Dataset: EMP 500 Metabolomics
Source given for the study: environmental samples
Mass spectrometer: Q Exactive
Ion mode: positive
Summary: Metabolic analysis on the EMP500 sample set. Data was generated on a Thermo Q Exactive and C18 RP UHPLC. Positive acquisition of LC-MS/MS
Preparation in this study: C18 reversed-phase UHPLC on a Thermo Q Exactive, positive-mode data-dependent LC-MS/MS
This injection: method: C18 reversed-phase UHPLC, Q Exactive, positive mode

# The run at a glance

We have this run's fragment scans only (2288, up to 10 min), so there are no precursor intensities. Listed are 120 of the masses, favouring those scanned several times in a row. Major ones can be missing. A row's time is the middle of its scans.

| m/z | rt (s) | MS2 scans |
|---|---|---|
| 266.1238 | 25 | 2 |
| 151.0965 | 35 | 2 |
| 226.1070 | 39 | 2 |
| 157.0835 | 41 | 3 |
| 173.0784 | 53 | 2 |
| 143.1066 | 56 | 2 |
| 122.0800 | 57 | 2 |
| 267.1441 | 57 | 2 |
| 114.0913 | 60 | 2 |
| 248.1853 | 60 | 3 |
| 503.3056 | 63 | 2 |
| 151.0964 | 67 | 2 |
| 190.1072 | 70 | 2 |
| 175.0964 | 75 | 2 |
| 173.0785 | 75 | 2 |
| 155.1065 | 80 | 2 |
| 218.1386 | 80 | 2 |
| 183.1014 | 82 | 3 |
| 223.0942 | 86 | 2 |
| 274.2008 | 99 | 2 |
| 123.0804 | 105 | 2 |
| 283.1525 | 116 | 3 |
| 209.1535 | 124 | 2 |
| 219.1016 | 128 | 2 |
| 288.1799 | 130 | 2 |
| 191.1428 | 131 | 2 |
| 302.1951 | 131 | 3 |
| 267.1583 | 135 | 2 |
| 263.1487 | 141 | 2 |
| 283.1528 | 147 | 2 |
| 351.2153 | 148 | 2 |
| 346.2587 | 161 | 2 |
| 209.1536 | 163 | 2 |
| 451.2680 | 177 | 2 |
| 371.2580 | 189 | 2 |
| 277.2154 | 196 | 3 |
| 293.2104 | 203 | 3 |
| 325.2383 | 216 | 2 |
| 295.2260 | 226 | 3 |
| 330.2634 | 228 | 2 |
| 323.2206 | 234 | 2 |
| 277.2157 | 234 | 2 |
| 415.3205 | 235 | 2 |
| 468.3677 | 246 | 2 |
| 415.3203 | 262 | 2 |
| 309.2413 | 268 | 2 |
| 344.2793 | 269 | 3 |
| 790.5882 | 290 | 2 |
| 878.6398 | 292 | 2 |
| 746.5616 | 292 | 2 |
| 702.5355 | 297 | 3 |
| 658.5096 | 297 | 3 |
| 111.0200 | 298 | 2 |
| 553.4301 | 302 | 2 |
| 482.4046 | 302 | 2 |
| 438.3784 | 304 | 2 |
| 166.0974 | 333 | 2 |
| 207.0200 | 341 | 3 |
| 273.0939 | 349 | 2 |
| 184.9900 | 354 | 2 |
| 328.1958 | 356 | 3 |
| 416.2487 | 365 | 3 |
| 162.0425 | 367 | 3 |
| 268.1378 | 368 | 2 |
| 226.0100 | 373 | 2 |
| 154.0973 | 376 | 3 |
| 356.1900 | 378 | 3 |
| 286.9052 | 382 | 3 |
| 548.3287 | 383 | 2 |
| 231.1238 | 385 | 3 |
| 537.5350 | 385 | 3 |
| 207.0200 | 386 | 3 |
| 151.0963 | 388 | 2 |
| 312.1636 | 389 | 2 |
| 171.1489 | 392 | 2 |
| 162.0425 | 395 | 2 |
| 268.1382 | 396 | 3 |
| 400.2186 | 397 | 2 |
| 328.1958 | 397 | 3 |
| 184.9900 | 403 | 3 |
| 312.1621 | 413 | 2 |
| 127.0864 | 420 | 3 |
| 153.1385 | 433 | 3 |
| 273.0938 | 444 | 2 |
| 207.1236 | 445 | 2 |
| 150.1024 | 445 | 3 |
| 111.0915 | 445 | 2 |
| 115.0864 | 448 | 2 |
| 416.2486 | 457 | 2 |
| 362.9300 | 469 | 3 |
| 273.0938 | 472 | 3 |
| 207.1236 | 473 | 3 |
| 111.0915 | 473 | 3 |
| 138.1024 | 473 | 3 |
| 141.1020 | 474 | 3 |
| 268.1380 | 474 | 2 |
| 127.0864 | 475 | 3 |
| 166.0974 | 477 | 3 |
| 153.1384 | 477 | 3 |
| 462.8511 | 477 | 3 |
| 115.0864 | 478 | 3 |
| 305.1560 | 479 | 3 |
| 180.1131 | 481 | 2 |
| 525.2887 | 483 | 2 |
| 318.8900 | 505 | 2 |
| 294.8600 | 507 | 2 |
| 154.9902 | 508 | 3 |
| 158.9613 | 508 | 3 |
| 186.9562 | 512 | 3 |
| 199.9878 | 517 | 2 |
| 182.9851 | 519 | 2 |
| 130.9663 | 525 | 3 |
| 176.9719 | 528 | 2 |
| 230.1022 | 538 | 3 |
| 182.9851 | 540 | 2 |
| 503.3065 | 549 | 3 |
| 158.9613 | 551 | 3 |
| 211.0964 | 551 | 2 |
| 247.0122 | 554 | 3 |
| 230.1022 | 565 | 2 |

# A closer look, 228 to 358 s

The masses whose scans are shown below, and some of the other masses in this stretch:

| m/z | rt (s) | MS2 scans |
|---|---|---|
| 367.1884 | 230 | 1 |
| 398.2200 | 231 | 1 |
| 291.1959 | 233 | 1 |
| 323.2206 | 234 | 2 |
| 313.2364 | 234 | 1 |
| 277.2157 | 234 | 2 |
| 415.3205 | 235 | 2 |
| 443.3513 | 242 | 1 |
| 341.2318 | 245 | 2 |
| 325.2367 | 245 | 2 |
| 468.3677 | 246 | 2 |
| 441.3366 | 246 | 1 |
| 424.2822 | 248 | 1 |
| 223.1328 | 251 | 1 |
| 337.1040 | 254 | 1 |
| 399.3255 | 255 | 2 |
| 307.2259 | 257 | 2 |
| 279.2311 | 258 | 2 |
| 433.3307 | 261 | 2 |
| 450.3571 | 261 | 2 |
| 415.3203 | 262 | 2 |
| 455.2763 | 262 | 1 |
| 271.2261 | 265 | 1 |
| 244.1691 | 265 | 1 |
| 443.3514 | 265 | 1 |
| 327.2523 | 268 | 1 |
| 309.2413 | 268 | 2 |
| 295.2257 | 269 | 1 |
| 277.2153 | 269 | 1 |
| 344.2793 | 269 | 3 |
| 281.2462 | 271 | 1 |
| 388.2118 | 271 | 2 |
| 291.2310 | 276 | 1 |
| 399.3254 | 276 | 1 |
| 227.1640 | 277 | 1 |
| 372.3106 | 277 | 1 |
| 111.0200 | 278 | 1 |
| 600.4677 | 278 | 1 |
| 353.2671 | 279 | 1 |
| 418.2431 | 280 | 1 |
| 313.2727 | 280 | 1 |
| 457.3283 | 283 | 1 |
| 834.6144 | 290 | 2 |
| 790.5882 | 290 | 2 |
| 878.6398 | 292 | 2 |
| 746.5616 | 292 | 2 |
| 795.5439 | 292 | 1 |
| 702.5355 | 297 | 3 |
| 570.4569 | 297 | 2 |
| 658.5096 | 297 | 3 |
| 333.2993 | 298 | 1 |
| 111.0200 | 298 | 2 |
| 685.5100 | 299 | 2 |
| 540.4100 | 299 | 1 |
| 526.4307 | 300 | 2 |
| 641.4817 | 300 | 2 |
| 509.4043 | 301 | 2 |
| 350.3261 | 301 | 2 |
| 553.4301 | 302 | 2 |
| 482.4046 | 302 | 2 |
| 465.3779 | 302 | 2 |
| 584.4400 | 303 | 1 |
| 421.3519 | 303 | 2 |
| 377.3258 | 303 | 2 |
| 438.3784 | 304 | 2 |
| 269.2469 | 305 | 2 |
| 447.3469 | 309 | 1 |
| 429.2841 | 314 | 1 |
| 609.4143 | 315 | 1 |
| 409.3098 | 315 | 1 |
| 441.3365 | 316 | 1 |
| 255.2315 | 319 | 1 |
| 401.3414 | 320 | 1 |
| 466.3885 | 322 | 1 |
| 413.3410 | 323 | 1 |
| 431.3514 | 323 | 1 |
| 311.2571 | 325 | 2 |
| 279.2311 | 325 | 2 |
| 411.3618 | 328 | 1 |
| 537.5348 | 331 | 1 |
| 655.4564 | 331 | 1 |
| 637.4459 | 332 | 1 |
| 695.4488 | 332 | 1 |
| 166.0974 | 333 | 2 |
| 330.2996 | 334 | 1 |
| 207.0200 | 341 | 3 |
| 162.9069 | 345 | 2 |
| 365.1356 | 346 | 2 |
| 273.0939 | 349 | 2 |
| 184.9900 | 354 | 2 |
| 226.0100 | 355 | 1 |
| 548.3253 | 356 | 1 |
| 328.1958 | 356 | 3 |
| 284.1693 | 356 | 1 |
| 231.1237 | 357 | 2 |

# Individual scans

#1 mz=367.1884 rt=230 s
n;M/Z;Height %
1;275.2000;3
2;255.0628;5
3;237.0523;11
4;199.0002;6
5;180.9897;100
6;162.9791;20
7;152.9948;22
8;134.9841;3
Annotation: Ion C16H32O7P+, likely [M+H]+ of C16H31O7P; structure open.
Fragment ions: 152.9948 C3H6O5P+; 162.9791 C4H4O5P+; 180.9897 C4H6O6P+; 199.0002 C4H8O7P+; 237.0523 C8H14O6P+; 255.0628 C8H16O7P+
Possible structures for C16H31O7P [M+H]+ (probability): CCCCOC(=O)CC(C(=O)O)P(=O)(OCCCC)OCCCC (in silico) 0.07; CCCCOC(=O)CC(C(=O)OCCCC)P(=O)(OCC)OCC (in silico) 0.05; something else 0.88

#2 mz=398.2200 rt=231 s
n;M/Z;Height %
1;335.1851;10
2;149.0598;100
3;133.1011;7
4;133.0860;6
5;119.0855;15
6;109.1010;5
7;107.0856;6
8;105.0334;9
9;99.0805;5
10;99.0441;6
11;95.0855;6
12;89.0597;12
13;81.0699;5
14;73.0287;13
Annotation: Tentative formulas, best first: C19H33N3O4P+ 0.09. Low-mass fragments fit 133.1011 C10H13+, 133.0860 C6H13O3+, 119.0855 C9H11+, 109.1010 C8H13+, 107.0856 C8H11+, 99.0805 C6H11O+, 99.0441 C5H7O2+, 95.0855 C7H11+, 89.0597 C4H9O2+, 73.0287 C3H5O2+.

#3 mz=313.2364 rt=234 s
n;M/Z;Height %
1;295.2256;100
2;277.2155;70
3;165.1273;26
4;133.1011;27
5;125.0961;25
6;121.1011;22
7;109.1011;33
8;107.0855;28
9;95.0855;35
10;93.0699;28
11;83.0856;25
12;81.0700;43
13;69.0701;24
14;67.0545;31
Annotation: Level 3: related to FA 18:3;O, with +H2O (+18.0106 Da). (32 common, 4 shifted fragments) Ion formula C18H33O4+. The formula is firmer than the structure.
Fragment ions: 67.0545 C5H7+; 69.0701 C5H9+; 81.0700 C6H9+; 83.0856 C6H11+; 93.0699 C7H9+; 95.0855 C7H11+; 107.0855 C8H11+; 109.1011 C8H13+; 121.1011 C9H13+; 125.0961 C8H13O+; 133.1011 C10H13+; 165.1273 C11H17O+; 277.2155 C18H29O2+ (2 H2O lost); 295.2256 C18H31O3+ (H2O lost)

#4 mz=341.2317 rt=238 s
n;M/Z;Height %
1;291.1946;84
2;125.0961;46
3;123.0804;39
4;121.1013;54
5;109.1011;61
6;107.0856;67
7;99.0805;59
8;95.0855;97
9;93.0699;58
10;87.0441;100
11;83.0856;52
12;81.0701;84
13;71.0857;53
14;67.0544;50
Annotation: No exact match. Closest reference: FA 18:2;O ([M+H]+ 297.2424), shifted by +43.9898 (+CO2). 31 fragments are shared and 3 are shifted. Ion C19H33O5+, neutral C19H32O5. The formula is firmer than the structure.
Fragment ions: 67.0544 C5H7+; 71.0857 C5H11+; 81.0701 C6H9+; 83.0856 C6H11+; 93.0699 C7H9+; 95.0855 C7H11+; 99.0805 C6H11O+; 107.0856 C8H11+; 109.1011 C8H13+; 121.1013 C9H13+; 125.0961 C8H13O+

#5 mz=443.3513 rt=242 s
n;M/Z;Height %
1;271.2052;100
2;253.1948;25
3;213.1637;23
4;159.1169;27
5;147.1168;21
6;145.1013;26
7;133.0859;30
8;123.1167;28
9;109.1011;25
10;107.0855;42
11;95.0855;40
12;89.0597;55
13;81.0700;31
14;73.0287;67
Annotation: Ion C29H47O3+, likely [M+H]+ of C29H46O3; structure open.
Fragment ions: 73.0287 C3H5O2+; 81.0700 C6H9+; 95.0855 C7H11+; 107.0855 C8H11+; 109.1011 C8H13+; 123.1167 C9H15+; 145.1013 C11H13+; 147.1168 C11H15+; 159.1169 C12H15+; 213.1637 C16H21+; 253.1948 C19H25+; 271.2052 C19H27O+

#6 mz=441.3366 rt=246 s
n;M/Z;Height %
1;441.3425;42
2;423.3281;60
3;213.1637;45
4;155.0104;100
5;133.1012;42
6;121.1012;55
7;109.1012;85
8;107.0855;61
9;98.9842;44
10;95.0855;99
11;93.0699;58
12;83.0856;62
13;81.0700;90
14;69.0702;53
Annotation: Ion formula probably C29H45O3+.
Fragment ions: 69.0702 C5H9+; 81.0700 C6H9+; 83.0856 C6H11+; 93.0699 C7H9+; 95.0855 C7H11+; 107.0855 C8H11+; 109.1012 C8H13+; 121.1012 C9H13+; 133.1012 C10H13+; 213.1637 C16H21+

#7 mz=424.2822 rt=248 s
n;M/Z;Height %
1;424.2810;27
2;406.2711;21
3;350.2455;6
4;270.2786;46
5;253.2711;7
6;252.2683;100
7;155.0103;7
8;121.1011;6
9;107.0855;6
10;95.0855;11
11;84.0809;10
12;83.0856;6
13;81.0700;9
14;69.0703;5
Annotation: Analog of LPE O-16:1; mass difference -14.0157, -CH2. 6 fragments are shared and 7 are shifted. So [M+H]+ of C20H42NO6P. The scaffold is a hypothesis.
Fragment ions: 69.0703 C5H9+; 81.0700 C6H9+; 83.0856 C6H11+; 84.0809 C5H10N+; 95.0855 C7H11+; 155.0103 C3H8O5P+; 252.2683 C17H34N+; 270.2786 C17H36NO+; 350.2455 C17H37NO4P+ (C3H6O2 lost); 406.2711 C20H41NO5P+ (H2O lost); 424.2810 precursor

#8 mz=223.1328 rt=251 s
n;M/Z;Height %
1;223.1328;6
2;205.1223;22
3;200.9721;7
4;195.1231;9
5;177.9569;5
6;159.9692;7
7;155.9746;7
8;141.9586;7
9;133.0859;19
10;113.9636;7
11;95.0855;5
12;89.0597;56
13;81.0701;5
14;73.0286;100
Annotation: Ion formula probably C13H19O3+. The call may need more than this one scan.
Fragment ions: 73.0286 C3H5O2+; 81.0701 C6H9+; 95.0855 C7H11+; 205.1223 C13H17O2+ (H2O lost); 223.1328 precursor

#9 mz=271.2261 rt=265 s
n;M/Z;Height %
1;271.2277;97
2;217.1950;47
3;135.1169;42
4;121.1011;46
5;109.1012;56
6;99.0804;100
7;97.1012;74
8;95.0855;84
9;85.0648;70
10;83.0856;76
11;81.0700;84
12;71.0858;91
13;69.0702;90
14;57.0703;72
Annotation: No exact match. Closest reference: FA 14:1 ([M+H]+ 227.2006), shifted by +44.0262 (+C2H4O). (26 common, 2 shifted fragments) Likely C16H30O3, observed as [M+H]+. The formula is firmer than the structure.
Fragment ions: 57.0703 C4H9+; 69.0702 C5H9+; 71.0858 C5H11+; 81.0700 C6H9+; 83.0856 C6H11+; 85.0648 C5H9O+; 95.0855 C7H11+; 97.1012 C7H13+; 99.0804 C6H11O+; 109.1012 C8H13+; 121.1011 C9H13+; 135.1169 C10H15+; 271.2277 precursor

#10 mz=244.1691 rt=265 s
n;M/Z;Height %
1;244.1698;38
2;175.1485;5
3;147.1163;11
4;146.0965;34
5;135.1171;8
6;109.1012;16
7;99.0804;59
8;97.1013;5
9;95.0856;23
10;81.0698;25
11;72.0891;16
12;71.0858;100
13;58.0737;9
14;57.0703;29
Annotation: Ion C16H22NO+, likely [M+H]+ of C16H21NO; structure open.
Fragment ions: 57.0703 C4H9+; 71.0858 C5H11+; 81.0698 C6H9+; 95.0856 C7H11+; 97.1013 C7H13+; 99.0804 C6H11O+; 109.1012 C8H13+; 135.1171 C10H15+; 146.0965 C10H12N+ (C6H10O lost); 147.1163 C11H15+ (C5H7NO lost); 175.1485 C13H19+ (C3H3NO lost); 244.1698 precursor

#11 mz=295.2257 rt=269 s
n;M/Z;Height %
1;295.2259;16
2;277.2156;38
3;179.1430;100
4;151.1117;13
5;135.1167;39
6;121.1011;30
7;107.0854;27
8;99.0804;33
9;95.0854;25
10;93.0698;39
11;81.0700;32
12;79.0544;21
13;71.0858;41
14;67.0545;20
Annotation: Lipid FA 18:3;O (C18H30O3, [M+H]+), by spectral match.
Fragment ions: 67.0545 C5H7+; 71.0858 C5H11+; 79.0544 C6H7+; 81.0700 C6H9+; 93.0698 C7H9+; 95.0854 C7H11+; 99.0804 C6H11O+; 107.0854 C8H11+; 121.1011 C9H13+; 135.1167 C10H15+; 151.1117 C10H15O+; 179.1430 C12H19O+; 277.2156 C18H29O2+ (H2O lost); 295.2259 precursor

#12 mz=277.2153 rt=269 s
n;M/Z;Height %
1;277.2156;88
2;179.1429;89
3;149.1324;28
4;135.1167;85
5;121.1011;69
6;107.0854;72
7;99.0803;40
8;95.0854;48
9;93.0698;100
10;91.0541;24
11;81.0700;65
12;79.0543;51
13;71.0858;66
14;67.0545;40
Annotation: Elutes with scan 11, and together they fit one molecule, C18H30O3, as [M+H]+ there and [M+H-H2O]+ here. So this ion is probably C18H29O2+.
Fragment ions: 67.0545 C5H7+; 71.0858 C5H11+; 79.0543 C6H7+; 81.0700 C6H9+; 91.0541 C7H7+; 93.0698 C7H9+; 95.0854 C7H11+; 99.0803 C6H11O+; 107.0854 C8H11+; 121.1011 C9H13+; 135.1167 C10H15+; 149.1324 C11H17+; 179.1429 C12H19O+ (C6H10O lost); 277.2156 precursor

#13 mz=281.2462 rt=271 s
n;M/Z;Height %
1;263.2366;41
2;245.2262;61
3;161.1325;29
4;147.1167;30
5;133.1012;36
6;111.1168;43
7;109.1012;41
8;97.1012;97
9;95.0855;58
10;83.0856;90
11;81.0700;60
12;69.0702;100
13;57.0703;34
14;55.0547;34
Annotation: The ion is C18H33O2+. Class: Fatty Acyls.
Fragment ions: 55.0547 C4H7+; 57.0703 C4H9+; 69.0702 C5H9+; 81.0700 C6H9+; 83.0856 C6H11+; 95.0855 C7H11+; 97.1012 C7H13+; 109.1012 C8H13+; 111.1168 C8H15+; 133.1012 C10H13+; 147.1167 C11H15+; 245.2262 C18H29+ (2 H2O lost); 263.2366 C18H31O+ (H2O lost)

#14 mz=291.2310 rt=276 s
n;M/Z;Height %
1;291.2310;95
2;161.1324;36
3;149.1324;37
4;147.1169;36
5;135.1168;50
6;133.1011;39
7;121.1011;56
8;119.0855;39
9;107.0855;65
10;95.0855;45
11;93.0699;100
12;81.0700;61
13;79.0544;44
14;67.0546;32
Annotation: The ion is C19H31O2+.
Fragment ions: 67.0546 C5H7+; 79.0544 C6H7+; 81.0700 C6H9+; 93.0699 C7H9+; 95.0855 C7H11+; 107.0855 C8H11+; 119.0855 C9H11+; 121.1011 C9H13+; 133.1011 C10H13+; 135.1168 C10H15+; 147.1169 C11H15+; 149.1324 C11H17+; 161.1324 C12H17+; 291.2310 precursor

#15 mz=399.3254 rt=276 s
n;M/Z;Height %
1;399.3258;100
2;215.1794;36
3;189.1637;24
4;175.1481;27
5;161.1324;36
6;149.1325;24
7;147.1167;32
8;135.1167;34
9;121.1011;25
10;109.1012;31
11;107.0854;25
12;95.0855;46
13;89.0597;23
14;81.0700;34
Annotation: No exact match. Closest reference: ChenoDeoxyCholic acid, CC(CCC(=O)O)C1CCC2C3C(O)CC4CC(O)CCC4(C)C3CCC12C ([M+H-2H2O]+ 357.2788), shifted by +42.0470 (+C3H6). (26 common, 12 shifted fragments) That gives C27H43O2+. The formula is firmer than the structure.
Fragment ions: 81.0700 C6H9+; 95.0855 C7H11+; 107.0854 C8H11+; 109.1012 C8H13+; 121.1011 C9H13+; 135.1167 C10H15+; 147.1167 C11H15+; 149.1325 C11H17+; 161.1324 C12H17+; 175.1481 C13H19+; 189.1637 C14H21+; 215.1794 C16H23+; 399.3258 precursor

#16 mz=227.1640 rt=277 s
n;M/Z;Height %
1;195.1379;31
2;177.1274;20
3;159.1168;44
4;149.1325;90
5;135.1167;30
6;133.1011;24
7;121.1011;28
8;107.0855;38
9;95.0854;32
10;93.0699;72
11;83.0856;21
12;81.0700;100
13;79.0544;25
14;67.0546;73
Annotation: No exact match. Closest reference: Dodecanedioic acid, O=C(O)CCCCCCCCCCC(=O)O ([M+H-H2O]+ 213.1485), shifted by +14.0157 (+CH2). 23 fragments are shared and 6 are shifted. Ion formula C13H23O3+. The scaffold is a hypothesis.
Fragment ions: 67.0546 C5H7+; 79.0544 C6H7+; 81.0700 C6H9+; 83.0856 C6H11+; 93.0699 C7H9+; 95.0854 C7H11+; 107.0855 C8H11+; 121.1011 C9H13+; 133.1011 C10H13+; 135.1167 C10H15+ (C3H8O3 lost); 149.1325 C11H17+ (C2H6O3 lost); 159.1168 C12H15+

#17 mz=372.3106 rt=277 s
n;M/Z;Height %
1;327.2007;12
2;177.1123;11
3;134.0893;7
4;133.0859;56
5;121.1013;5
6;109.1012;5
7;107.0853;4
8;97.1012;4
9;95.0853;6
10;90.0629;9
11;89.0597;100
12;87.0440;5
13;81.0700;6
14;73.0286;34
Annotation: Ion C21H42NO4+, likely [M+NH4]+ of C21H38O4; structure open.
Fragment ions: 73.0286 C3H5O2+; 81.0700 C6H9+; 87.0440 C4H7O2+; 95.0853 C7H11+; 107.0853 C8H11+; 109.1012 C8H13+; 121.1013 C9H13+

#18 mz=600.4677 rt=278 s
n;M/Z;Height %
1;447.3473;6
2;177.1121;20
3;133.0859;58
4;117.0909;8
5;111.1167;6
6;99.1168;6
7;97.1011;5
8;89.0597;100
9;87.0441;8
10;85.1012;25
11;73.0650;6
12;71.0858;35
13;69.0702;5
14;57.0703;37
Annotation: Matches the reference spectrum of Polidocanol. Formula C30H62O10, ion [M+NH4]+, structure CCCCCCCCCCCCOCCOCCOCCOCCOCCOCCOCCOCCOCCO. Chain isomers are possible.
Fragment ions: 57.0703 C4H9+; 69.0702 C5H9+; 71.0858 C5H11+; 73.0650 C4H9O+; 85.1012 C6H13+; 87.0441 C4H7O2+; 89.0597 C4H9O2+; 97.1011 C7H13+; 99.1168 C7H15+; 111.1167 C8H15+; 117.0909 C6H13O2+; 133.0859 C6H13O3+; 177.1121 C8H17O4+

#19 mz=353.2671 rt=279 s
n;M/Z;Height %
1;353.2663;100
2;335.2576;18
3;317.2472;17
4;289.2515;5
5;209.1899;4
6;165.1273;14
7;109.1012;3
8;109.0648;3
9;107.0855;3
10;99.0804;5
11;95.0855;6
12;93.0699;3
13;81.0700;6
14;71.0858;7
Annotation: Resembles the [M+H]+ spectrum of FA 18:2;O (m/z 297.2424); the precursor differs by +C3H4O. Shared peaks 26, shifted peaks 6. Ion C21H37O4+, neutral C21H36O4. The formula is firmer than the structure.
Fragment ions: 71.0858 C5H11+; 81.0700 C6H9+; 93.0699 C7H9+; 95.0855 C7H11+; 99.0804 C6H11O+; 107.0855 C8H11+; 109.1012 C8H13+; 165.1273 C11H17O+; 289.2515 C20H33O+ (CH2O2 + H2O lost); 317.2472 C21H33O2+ (2 H2O lost); 335.2576 C21H35O3+ (H2O lost); 353.2663 precursor

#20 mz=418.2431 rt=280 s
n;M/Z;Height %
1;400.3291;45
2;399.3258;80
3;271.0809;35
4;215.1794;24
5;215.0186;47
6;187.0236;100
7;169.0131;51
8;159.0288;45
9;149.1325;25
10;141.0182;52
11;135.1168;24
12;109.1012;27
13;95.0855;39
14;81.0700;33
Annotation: Ion C20H36NO8+, likely [M+NH4]+ of C20H32O8; structure open.
Fragment ions: 81.0700 C6H9+; 95.0855 C7H11+; 109.1012 C8H13+; 135.1168 C10H15+; 141.0182 C6H5O4+; 149.1325 C11H17+; 159.0288 C6H7O5+; 169.0131 C7H5O5+; 187.0236 C7H7O6+; 215.0186 C8H7O7+; 215.1794 C16H23+

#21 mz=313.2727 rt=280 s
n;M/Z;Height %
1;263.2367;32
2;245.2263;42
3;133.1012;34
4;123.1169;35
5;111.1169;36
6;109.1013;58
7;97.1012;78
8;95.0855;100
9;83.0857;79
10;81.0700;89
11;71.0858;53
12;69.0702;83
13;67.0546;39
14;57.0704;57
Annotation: The ion is C19H37O3+. Class: Fatty Acyls.
Fragment ions: 57.0704 C4H9+; 67.0546 C5H7+; 69.0702 C5H9+; 71.0858 C5H11+; 81.0700 C6H9+; 83.0857 C6H11+; 95.0855 C7H11+; 97.1012 C7H13+; 109.1013 C8H13+; 111.1169 C8H15+; 123.1169 C9H15+; 133.1012 C10H13+; 245.2263 C18H29+; 263.2367 C18H31O+
Possible structures for C19H36O3 [M+H]+ (probability): CCCCCCCCC1OC1CCCCCCCC(=O)OC 0.11; something else 0.89

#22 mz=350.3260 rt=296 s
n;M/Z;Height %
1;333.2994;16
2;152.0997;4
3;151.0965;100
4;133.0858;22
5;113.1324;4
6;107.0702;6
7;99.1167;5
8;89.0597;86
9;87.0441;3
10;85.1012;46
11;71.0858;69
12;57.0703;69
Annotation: [M+NH4]+ of C19H40O4; a weak lead is 2-[2-(2-tridecoxyethoxy)ethoxy]ethanol, CCCCCCCCCCCCCOCCOCCOCCO or something close to it.
Fragment ions: 57.0703 C4H9+; 71.0858 C5H11+; 85.1012 C6H13+; 99.1167 C7H15+; 107.0702 C4H11O3+; 151.0965 C6H15O4+; 333.2994 C19H41O4+ (NH3 lost)

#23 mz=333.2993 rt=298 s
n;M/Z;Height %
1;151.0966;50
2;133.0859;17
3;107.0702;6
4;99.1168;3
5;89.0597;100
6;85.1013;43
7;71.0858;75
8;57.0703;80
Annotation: Appears at about the same time as scan 22, and together they fit one molecule, C19H40O4, as [M+NH4]+ there and [M+H]+ here. The ion is then C19H41O4+.
Fragment ions: 57.0703 C4H9+; 71.0858 C5H11+; 85.1013 C6H13+; 107.0702 C4H11O3+; 151.0966 C6H15O4+

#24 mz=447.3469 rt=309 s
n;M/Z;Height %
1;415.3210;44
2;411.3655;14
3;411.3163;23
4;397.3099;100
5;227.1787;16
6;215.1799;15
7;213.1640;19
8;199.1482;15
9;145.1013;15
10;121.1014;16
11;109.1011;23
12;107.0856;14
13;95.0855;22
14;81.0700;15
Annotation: The ion is C28H47O4+. Class: Steroids and steroid derivatives.
Fragment ions: 81.0700 C6H9+; 95.0855 C7H11+; 107.0856 C8H11+; 109.1011 C8H13+; 121.1014 C9H13+; 145.1013 C11H13+; 199.1482 C15H19+; 213.1640 C16H21+; 215.1799 C16H23+; 227.1787 C17H23+; 397.3099 C27H41O2+; 415.3210 C27H43O3+ (CH4O lost)

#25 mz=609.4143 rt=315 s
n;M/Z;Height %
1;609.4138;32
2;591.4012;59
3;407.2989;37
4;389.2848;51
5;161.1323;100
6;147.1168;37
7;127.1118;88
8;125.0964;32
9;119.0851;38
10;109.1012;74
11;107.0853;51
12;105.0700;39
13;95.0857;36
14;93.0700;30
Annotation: The ion is C38H57O6+.
Fragment ions: 93.0700 C7H9+; 95.0857 C7H11+; 105.0700 C8H9+; 107.0853 C8H11+; 109.1012 C8H13+; 119.0851 C9H11+; 125.0964 C8H13O+; 127.1118 C8H15O+; 147.1168 C11H15+; 161.1323 C12H17+; 389.2848 C28H37O+; 591.4012 C38H55O5+ (H2O lost); 609.4138 precursor

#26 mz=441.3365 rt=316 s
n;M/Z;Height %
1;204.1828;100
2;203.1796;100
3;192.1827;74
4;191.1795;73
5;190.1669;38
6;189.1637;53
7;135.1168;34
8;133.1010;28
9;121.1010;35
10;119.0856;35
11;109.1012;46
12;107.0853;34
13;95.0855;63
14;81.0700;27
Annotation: The ion is C29H45O3+.
Fragment ions: 81.0700 C6H9+; 95.0855 C7H11+; 107.0853 C8H11+; 109.1012 C8H13+; 119.0856 C9H11+; 121.1010 C9H13+; 133.1010 C10H13+; 135.1168 C10H15+; 189.1637 C14H21+; 191.1795 C14H23+; 203.1796 C15H23+

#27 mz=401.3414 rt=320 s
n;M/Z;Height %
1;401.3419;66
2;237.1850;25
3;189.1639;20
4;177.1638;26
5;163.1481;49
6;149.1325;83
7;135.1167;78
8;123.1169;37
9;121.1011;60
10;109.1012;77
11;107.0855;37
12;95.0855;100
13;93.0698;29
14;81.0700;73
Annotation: Level 3: related to the [M+H-H2O]+ ion of Lithocholic acid, CC(CCC(=O)O)C1CCC2C3CCC4CC(O)CCC4(C)C3CCC12C, with +C3H6 (+42.0470 Da). (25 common, 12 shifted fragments) That gives C27H45O2+. The formula is firmer than the structure.
Fragment ions: 81.0700 C6H9+; 93.0698 C7H9+; 95.0855 C7H11+; 107.0855 C8H11+; 109.1012 C8H13+; 121.1011 C9H13+; 123.1169 C9H15+; 135.1167 C10H15+; 149.1325 C11H17+; 163.1481 C12H19+; 177.1638 C13H21+; 189.1639 C14H21+; 237.1850 C15H25O2+; 401.3419 precursor

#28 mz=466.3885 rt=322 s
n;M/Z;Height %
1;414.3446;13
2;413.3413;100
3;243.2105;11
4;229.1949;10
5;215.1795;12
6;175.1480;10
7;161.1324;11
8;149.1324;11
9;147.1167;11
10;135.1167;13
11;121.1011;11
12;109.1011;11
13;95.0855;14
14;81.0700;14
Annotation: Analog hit: ChenoDeoxyCholic acid | CC(CCC(=O)O)C1CCC2C3C(O)CC4CC(O)CCC4(C)C3CCC12C | [M+NH4]+ | delta +56.0626 | +C4H8. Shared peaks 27, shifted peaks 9. Ion C28H52NO4+, neutral C28H48O4. The formula is firmer than the structure.
Fragment ions: 81.0700 C6H9+; 95.0855 C7H11+; 109.1011 C8H13+; 121.1011 C9H13+; 135.1167 C10H15+; 147.1167 C11H15+; 149.1324 C11H17+; 161.1324 C12H17+; 175.1480 C13H19+; 215.1795 C16H23+; 229.1949 C17H25+; 243.2105 C18H27+; 413.3413 C28H45O2+ (2 H2O + NH3 lost)

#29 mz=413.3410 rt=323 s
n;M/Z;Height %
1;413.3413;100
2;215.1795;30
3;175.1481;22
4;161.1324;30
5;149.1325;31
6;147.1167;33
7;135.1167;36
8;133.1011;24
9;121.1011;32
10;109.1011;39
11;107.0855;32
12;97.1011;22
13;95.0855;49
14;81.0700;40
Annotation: Elutes with scan 28, and together they fit one molecule, C28H48O4, as [M+NH4]+ there and [M+H-2H2O]+ here. The ion is then C28H45O2+.
Fragment ions: 81.0700 C6H9+; 95.0855 C7H11+; 107.0855 C8H11+; 109.1011 C8H13+; 121.1011 C9H13+; 133.1011 C10H13+; 135.1167 C10H15+; 147.1167 C11H15+; 149.1325 C11H17+; 161.1324 C12H17+; 175.1481 C13H19+; 215.1795 C16H23+; 413.3413 precursor

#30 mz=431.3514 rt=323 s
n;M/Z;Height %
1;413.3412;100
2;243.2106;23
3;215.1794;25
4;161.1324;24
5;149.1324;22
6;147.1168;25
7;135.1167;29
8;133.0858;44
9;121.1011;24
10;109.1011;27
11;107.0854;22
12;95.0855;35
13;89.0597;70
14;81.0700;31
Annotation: Elutes with scan 28, and together they fit one molecule, C28H48O4, as [M+NH4]+ there and [M+H-H2O]+ here. The ion is then C28H47O3+.
Fragment ions: 95.0855 C7H11+; 107.0854 C8H11+; 109.1011 C8H13+; 121.1011 C9H13+; 135.1167 C10H15+; 147.1168 C11H15+; 149.1324 C11H17+; 161.1324 C12H17+; 215.1794 C16H23+; 243.2106 C18H27+; 413.3412 C28H45O2+ (H2O lost)

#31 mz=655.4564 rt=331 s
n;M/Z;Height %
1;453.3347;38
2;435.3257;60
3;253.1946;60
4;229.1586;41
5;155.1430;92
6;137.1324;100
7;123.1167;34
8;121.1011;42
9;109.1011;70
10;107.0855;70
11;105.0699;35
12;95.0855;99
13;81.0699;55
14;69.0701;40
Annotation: Ion formula probably C40H63O7+.
Fragment ions: 69.0701 C5H9+; 81.0699 C6H9+; 95.0855 C7H11+; 105.0699 C8H9+; 107.0855 C8H11+; 109.1011 C8H13+; 121.1011 C9H13+; 123.1167 C9H15+; 137.1324 C10H17+; 155.1430 C10H19O+; 229.1586 C16H21O+; 253.1946 C19H25+; 435.3257 C30H43O2+; 453.3347 C30H45O3+

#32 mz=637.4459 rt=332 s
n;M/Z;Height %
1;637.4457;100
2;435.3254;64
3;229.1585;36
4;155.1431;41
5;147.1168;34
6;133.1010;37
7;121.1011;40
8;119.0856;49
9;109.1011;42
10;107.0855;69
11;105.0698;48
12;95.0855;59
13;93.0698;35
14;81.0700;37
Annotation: Ion formula probably C40H61O6+.
Fragment ions: 81.0700 C6H9+; 93.0698 C7H9+; 95.0855 C7H11+; 105.0698 C8H9+; 107.0855 C8H11+; 109.1011 C8H13+; 119.0856 C9H11+; 121.1011 C9H13+; 133.1010 C10H13+; 147.1168 C11H15+; 155.1431 C10H19O+; 229.1585 C16H21O+; 435.3254 C30H43O2+; 637.4457 precursor

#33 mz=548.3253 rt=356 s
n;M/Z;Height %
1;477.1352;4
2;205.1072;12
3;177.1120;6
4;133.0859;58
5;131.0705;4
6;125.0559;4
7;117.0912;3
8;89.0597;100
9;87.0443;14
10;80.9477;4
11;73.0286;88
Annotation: Ion C23H50NO13+, likely [M+NH4]+ of C23H46O13; structure open.
Fragment ions: 73.0286 C3H5O2+; 87.0443 C4H7O2+; 89.0597 C4H9O2+; 131.0705 C6H11O3+; 133.0859 C6H13O3+; 177.1120 C8H17O4+; 205.1072 C9H17O5+
Possible structures for C23H46O13 [M+NH4]+ (probability): O=COCCOCCOCCOCCOCCOCCOCCOCCOCCOCCOCCO (in silico) 0.20; something else 0.80

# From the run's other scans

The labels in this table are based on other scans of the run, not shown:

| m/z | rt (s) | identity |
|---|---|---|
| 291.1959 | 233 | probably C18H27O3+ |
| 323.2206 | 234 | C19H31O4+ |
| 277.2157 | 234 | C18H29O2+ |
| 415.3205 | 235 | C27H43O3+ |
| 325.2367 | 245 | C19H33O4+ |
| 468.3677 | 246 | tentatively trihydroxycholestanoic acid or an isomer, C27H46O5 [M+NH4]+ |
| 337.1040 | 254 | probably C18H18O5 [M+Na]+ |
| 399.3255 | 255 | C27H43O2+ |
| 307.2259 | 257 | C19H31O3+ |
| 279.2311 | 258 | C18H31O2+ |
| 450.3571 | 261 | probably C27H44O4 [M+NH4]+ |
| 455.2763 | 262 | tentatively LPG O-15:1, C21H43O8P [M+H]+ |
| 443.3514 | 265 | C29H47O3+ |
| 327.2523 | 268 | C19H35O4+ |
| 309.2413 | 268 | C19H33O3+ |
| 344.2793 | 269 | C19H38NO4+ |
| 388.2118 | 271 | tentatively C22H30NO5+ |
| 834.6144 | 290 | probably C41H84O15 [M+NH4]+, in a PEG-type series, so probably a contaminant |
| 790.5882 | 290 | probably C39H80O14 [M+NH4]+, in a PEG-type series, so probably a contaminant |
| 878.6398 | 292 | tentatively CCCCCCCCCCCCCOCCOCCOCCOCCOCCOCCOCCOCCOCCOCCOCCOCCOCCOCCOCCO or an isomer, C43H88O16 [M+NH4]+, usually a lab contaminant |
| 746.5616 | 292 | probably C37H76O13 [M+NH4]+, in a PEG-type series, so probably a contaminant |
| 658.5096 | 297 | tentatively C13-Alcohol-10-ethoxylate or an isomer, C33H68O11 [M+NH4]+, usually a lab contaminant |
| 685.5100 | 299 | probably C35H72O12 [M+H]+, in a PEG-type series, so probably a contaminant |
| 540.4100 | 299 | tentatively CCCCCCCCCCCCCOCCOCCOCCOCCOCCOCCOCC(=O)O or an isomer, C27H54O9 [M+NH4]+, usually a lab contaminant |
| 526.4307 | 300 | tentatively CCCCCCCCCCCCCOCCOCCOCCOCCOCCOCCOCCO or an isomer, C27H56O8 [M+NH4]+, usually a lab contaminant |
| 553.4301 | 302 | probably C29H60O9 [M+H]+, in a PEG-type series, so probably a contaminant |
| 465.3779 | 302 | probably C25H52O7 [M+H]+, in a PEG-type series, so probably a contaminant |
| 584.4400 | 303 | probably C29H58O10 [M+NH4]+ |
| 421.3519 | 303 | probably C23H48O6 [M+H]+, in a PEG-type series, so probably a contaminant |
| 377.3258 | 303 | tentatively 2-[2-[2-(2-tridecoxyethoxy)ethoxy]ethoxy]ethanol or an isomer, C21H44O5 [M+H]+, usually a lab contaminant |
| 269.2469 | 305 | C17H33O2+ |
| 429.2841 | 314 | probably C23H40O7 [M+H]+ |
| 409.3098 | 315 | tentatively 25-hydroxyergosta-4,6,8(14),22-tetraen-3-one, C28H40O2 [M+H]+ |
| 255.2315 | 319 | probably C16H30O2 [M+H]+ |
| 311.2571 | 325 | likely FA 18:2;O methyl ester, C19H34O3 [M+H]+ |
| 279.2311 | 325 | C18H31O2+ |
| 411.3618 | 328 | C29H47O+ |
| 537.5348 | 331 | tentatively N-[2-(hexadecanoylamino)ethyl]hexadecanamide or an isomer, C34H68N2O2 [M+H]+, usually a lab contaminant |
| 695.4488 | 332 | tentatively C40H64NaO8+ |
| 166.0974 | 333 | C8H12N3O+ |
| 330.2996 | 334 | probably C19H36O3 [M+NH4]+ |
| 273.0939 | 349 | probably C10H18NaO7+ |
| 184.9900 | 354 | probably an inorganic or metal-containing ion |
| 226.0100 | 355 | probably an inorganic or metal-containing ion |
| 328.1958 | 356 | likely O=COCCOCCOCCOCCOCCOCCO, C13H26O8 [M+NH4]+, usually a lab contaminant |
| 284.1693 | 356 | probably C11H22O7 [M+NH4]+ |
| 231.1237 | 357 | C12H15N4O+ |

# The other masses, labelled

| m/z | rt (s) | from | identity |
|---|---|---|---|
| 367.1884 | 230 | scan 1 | probably C16H31O7P [M+H]+ |
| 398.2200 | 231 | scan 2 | unknown |
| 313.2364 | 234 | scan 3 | C18H33O4+ |
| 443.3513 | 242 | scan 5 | probably C29H46O3 [M+H]+ |
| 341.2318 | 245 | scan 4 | probably C19H32O5 [M+H]+ |
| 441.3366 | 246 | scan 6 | tentatively C29H45O3+ |
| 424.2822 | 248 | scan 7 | probably C20H42NO6P [M+H]+ |
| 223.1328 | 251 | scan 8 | tentatively C13H19O3+ |
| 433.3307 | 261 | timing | probably [M+H]+ of the molecule that gives 450.3571 (C27H44O4) |
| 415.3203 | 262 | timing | probably [M+H-H2O]+ of the molecule that gives 450.3571 (C27H44O4) |
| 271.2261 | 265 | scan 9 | probably C16H30O3 [M+H]+ |
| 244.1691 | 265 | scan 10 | probably C16H21NO [M+H]+ |
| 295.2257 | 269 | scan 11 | putatively FA 18:3;O, C18H30O3 [M+H]+ |
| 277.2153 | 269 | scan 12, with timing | probably [M+H-H2O]+ of the molecule that gives 295.2257 (putatively FA 18:3;O) |
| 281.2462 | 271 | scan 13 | C18H33O2+ |
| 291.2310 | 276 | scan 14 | C19H31O2+ |
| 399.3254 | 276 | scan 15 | C27H43O2+ |
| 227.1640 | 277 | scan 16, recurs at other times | C13H23O3+ (perhaps background, or a peak's tail) |
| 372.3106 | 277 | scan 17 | probably C21H38O4 [M+NH4]+ |
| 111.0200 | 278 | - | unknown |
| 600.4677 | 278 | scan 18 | putatively Polidocanol or an isomer, C30H62O10 [M+NH4]+, usually a lab contaminant |
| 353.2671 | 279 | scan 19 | probably C21H36O4 [M+H]+ |
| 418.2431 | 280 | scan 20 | probably C20H32O8 [M+NH4]+ |
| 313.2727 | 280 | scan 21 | C19H37O3+ |
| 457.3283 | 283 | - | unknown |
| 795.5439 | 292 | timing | probably [M+Na]+ of the molecule that gives 790.5882 (C39H80O14), in a PEG-type series, so probably a contaminant |
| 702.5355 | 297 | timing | probably [M+NH4]+ of the molecule that gives 685.5100 (C35H72O12), in a PEG-type series, so probably a contaminant |
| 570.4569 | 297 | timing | probably [M+NH4]+ of the molecule that gives 553.4301 (C29H60O9), in a PEG-type series, so probably a contaminant |
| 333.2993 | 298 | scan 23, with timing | probably [M+H]+ of the molecule that gives 350.3261 (tentatively 2-[2-(2-tridecoxyethoxy)ethoxy]ethanol or an isomer), usually a lab contaminant |
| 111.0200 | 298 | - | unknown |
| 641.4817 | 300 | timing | probably [M+H]+ of the molecule that gives 658.5096 (tentatively C13-Alcohol-10-ethoxylate or an isomer), usually a lab contaminant |
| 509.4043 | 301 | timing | probably [M+H]+ of the molecule that gives 526.4307 (tentatively CCCCCCCCCCCCCOCCOCCOCCOCCOCCOCCOCCO or an isomer), usually a lab contaminant |
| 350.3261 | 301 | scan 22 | tentatively 2-[2-(2-tridecoxyethoxy)ethoxy]ethanol or an isomer, C19H40O4 [M+NH4]+, usually a lab contaminant |
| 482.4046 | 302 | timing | probably [M+NH4]+ of the molecule that gives 465.3779 (C25H52O7), in a PEG-type series, so probably a contaminant |
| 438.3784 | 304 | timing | probably [M+NH4]+ of the molecule that gives 421.3519 (C23H48O6), in a PEG-type series, so probably a contaminant |
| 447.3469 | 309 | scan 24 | C28H47O4+ |
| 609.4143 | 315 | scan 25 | C38H57O6+ |
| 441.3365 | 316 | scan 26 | C29H45O3+ |
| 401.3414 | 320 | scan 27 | C27H45O2+ |
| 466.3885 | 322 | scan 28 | probably C28H48O4 [M+NH4]+ |
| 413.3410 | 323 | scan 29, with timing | probably [M+H-2H2O]+ of the molecule that gives 466.3885 (C28H48O4) |
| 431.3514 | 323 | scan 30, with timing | probably [M+H-H2O]+ of the molecule that gives 466.3885 (C28H48O4) |
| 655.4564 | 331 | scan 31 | tentatively C40H63O7+ |
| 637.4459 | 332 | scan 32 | tentatively C40H61O6+ |
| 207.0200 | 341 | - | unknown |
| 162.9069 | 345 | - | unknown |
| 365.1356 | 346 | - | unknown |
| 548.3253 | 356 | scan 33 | probably C23H46O13 [M+NH4]+ |

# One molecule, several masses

- At 261 s, 3 masses probably come from one molecule, C27H44O4: 450.3571 [M+NH4]+, 433.3307 [M+H]+ and 415.3203 [M+H-H2O]+.
- At 269 s, 2 masses probably come from one molecule, putatively FA 18:3;O (C18H30O3): 295.2257 [M+H]+ and 277.2153 [M+H-H2O]+.
- At 290 s, 2 masses probably come from one molecule, C39H80O14, in a PEG-type series, so probably a contaminant: 790.5882 [M+NH4]+ and 795.5439 [M+Na]+.
- At 297 s, 2 masses probably come from one molecule, tentatively C13-Alcohol-10-ethoxylate or an isomer (C33H68O11), usually a lab contaminant: 658.5096 [M+NH4]+ and 641.4817 [M+H]+.
- At 299 s, 2 masses probably come from one molecule, C35H72O12, in a PEG-type series, so probably a contaminant: 685.5100 [M+H]+ and 702.5355 [M+NH4]+.
- At 300 s, 2 masses probably come from one molecule, tentatively CCCCCCCCCCCCCOCCOCCOCCOCCOCCOCCOCCO or an isomer (C27H56O8), usually a lab contaminant: 526.4307 [M+NH4]+ and 509.4043 [M+H]+.
- At 301 s, 2 masses probably come from one molecule, tentatively 2-[2-(2-tridecoxyethoxy)ethoxy]ethanol or an isomer (C19H40O4), usually a lab contaminant: 350.3261 [M+NH4]+ and 333.2993 [M+H]+.
- At 302 s, 2 masses probably come from one molecule, C29H60O9, in a PEG-type series, so probably a contaminant: 553.4301 [M+H]+ and 570.4569 [M+NH4]+.
- At 302 s, 2 masses probably come from one molecule, C25H52O7, in a PEG-type series, so probably a contaminant: 465.3779 [M+H]+ and 482.4046 [M+NH4]+.
- At 303 s, 2 masses probably come from one molecule, C23H48O6, in a PEG-type series, so probably a contaminant: 421.3519 [M+H]+ and 438.3784 [M+NH4]+.
- At 322 s, 3 masses probably come from one molecule, C28H48O4: 466.3885 [M+NH4]+, 431.3514 [M+H-H2O]+ and 413.3410 [M+H-2H2O]+.